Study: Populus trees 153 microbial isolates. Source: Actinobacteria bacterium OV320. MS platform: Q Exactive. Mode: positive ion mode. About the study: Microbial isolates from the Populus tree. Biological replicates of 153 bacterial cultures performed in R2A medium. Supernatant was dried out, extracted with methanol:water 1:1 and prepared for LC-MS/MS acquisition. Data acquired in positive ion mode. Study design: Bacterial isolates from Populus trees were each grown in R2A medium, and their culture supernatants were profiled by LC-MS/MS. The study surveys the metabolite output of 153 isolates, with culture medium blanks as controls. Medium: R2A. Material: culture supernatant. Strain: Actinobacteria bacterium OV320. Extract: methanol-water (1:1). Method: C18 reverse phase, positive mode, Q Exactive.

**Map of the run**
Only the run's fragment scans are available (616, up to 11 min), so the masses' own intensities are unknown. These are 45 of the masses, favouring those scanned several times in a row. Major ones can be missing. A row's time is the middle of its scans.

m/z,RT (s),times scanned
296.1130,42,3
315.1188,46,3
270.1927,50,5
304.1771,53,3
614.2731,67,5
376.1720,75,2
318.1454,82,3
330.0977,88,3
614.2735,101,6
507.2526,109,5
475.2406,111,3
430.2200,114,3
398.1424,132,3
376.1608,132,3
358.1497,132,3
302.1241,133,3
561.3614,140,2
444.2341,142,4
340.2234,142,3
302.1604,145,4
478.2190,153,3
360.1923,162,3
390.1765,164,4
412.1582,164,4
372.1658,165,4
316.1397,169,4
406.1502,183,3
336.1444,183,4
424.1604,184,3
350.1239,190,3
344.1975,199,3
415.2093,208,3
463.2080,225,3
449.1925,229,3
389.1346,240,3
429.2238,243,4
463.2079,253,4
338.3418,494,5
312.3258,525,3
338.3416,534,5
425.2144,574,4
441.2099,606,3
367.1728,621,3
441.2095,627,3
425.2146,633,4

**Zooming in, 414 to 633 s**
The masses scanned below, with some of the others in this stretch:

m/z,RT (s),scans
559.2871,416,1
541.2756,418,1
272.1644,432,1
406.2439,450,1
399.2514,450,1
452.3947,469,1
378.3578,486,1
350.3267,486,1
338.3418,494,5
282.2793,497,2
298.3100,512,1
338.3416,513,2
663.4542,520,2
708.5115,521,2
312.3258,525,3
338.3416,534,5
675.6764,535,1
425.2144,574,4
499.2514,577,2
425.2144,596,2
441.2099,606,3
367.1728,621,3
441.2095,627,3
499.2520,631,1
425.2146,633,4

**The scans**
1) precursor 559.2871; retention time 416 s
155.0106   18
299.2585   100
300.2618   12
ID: The ion is C24H48O12P+. Estimated probability 0.99. Likely class: Glycerophospholipids.
Peak assignments: 155.0106: C3H8O5P+; 299.2585: C18H35O3+

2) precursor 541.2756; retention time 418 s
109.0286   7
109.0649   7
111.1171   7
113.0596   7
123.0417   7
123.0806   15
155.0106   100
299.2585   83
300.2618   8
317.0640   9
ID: Ion formula probably C24H46O11P+. This ion alone may not settle the call. Estimated probability 0.55.
Peak assignments: 109.0286: C6H5O2+; 109.0649: C7H9O+; 111.1171: C8H15+; 113.0596: C6H9O2+; 123.0806: C8H11O+; 155.0106: C3H8O5P+; 299.2585: C18H35O3+; 317.0640: C9H18O10P+

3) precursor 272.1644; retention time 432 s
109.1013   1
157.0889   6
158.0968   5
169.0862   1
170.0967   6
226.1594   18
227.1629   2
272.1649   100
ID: Ion C17H22NO2+, likely [M+H]+ of C17H21NO2; structure open. Estimated probability 0.95.
Peak assignments: 109.1013: C8H13+; 157.0889: C11H11N+•; 158.0968: C11H12N+; 170.0967: C12H12N+; 226.1594: C16H20N+ (CH2O2 lost); 272.1649: C17H22NO2+ precursor

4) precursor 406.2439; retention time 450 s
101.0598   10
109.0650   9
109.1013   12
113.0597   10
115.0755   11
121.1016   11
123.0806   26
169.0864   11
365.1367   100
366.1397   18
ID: Ion formula probably C19H36NO8+. A better scan would help confirm this.

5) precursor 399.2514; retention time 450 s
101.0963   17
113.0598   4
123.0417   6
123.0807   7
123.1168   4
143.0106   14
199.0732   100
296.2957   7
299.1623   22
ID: Formula C18H39O7P, ion [M+H]+. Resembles Tri(butoxyethyl)phosphate (CCCCOCCOP(=O)(OCCOCCCC)OCCOCCCC) but not peak for peak; possibly an isomer.
Peak assignments: 143.0106: C2H8O5P+; 199.0732: C6H16O5P+; 299.1623: C12H28O6P+

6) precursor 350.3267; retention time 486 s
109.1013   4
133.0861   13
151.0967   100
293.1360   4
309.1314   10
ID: Ion formula probably C19H44NO4+. Estimated probability 0.64.
Peak assignments: 109.1013: C8H13+; 151.0967: C6H15O4+
Ranked candidates for C19H40O4 [M+NH4]+: 2-[2-(2-tridecoxyethoxy)ethoxy]ethanol, CCCCCCCCCCCCCOCCOCCOCCO (0.29); 2-[2-[2-(11-methyldodecoxy)ethoxy]ethoxy]ethanol, CC(C)CCCCCCCCCCOCCOCCOCCO (0.05); 2-[2-(2-tridecan-2-yloxyethoxy)ethoxy]ethanol, CCCCCCCCCCCC(C)OCCOCCOCCO (0.04); not listed (0.62)

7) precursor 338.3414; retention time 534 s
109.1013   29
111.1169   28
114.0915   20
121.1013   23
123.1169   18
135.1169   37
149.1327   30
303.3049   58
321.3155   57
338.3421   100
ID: C22H43NO, seen as [M+H]+: FA 22:1 amide.
Peak assignments: 109.1013: C8H13+; 111.1169: C8H15+; 114.0915: C6H12NO+; 121.1013: C9H13+; 123.1169: C9H15+; 135.1169: C10H15+; 149.1327: C11H17+; 303.3049: C22H39+ (H2O + NH3 lost); 321.3155: C22H41O+ (NH3 lost); 338.3421: C22H44NO+ precursor

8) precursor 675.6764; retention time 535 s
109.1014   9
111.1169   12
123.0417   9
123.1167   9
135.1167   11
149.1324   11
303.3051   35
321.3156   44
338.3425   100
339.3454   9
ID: Comes out with scan 7, and the two masses fit one molecule, C22H43NO, as [M+H]+ there and [2M+H]+ here. A weak lead: FA 22:1 amide, C22H43NO, [2M+H]+. This ion alone may not settle the call. Estimated probability 0.53.
Peak assignments: 109.1014: C8H13+; 111.1169: C8H15+; 123.1167: C9H15+; 135.1167: C10H15+; 149.1324: C11H17+; 303.3051: C22H39+; 321.3156: C22H41O+; 338.3425: C22H44NO+

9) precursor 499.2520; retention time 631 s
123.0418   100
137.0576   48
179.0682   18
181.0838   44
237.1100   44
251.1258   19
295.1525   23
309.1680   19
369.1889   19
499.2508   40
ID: Ion formula probably C23H40NaO10+. A better scan would help confirm this. Estimated probability 0.67.
Peak assignments: 123.0418: C5H8NaO2+; 137.0576: C6H10NaO2+; 179.0682: C8H12NaO3+; 181.0838: C8H14NaO3+; 237.1100: C11H18NaO4+; 251.1258: C12H20NaO4+; 295.1525: C14H24NaO5+; 309.1680: C15H26NaO5+; 369.1889: C17H30NaO7+; 499.2508: C23H40NaO10+ precursor

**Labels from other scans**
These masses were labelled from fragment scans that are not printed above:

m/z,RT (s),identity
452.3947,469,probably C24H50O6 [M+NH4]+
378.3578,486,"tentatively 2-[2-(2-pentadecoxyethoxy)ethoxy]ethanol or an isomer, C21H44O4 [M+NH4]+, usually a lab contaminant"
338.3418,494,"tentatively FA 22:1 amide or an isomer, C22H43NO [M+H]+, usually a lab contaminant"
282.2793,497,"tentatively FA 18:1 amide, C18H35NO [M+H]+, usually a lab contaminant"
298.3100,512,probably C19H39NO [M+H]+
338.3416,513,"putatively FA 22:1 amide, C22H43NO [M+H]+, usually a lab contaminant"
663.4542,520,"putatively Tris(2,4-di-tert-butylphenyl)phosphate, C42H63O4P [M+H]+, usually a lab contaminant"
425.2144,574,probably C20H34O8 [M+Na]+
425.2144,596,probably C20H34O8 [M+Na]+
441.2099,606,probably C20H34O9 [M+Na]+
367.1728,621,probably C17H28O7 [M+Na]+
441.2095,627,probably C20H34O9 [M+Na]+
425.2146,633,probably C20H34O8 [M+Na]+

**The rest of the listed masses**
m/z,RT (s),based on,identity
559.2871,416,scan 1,C24H48O12P+
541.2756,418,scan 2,tentatively C24H46O11P+
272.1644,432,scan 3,probably C17H21NO2 [M+H]+
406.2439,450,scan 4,tentatively C19H36NO8+
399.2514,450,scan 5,"tentatively Tri(butoxyethyl)phosphate or an isomer, C18H39O7P [M+H]+, usually a lab contaminant"
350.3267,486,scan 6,"tentatively C19H44NO4+, in a PEG-type series, so probably a contaminant"
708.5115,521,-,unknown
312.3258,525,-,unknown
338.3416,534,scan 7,"putatively FA 22:1 amide, C22H43NO [M+H]+, usually a lab contaminant"
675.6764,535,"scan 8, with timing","probably [2M+H]+ of the molecule that gives 338.3416 (putatively FA 22:1 amide), usually a lab contaminant"
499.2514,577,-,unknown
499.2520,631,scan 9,tentatively C23H40NaO10+

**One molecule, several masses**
- At 534 s, 2 masses probably come from one molecule, putatively FA 22:1 amide (C22H43NO), usually a lab contaminant: 338.3416 [M+H]+ and 675.6764 [2M+H]+.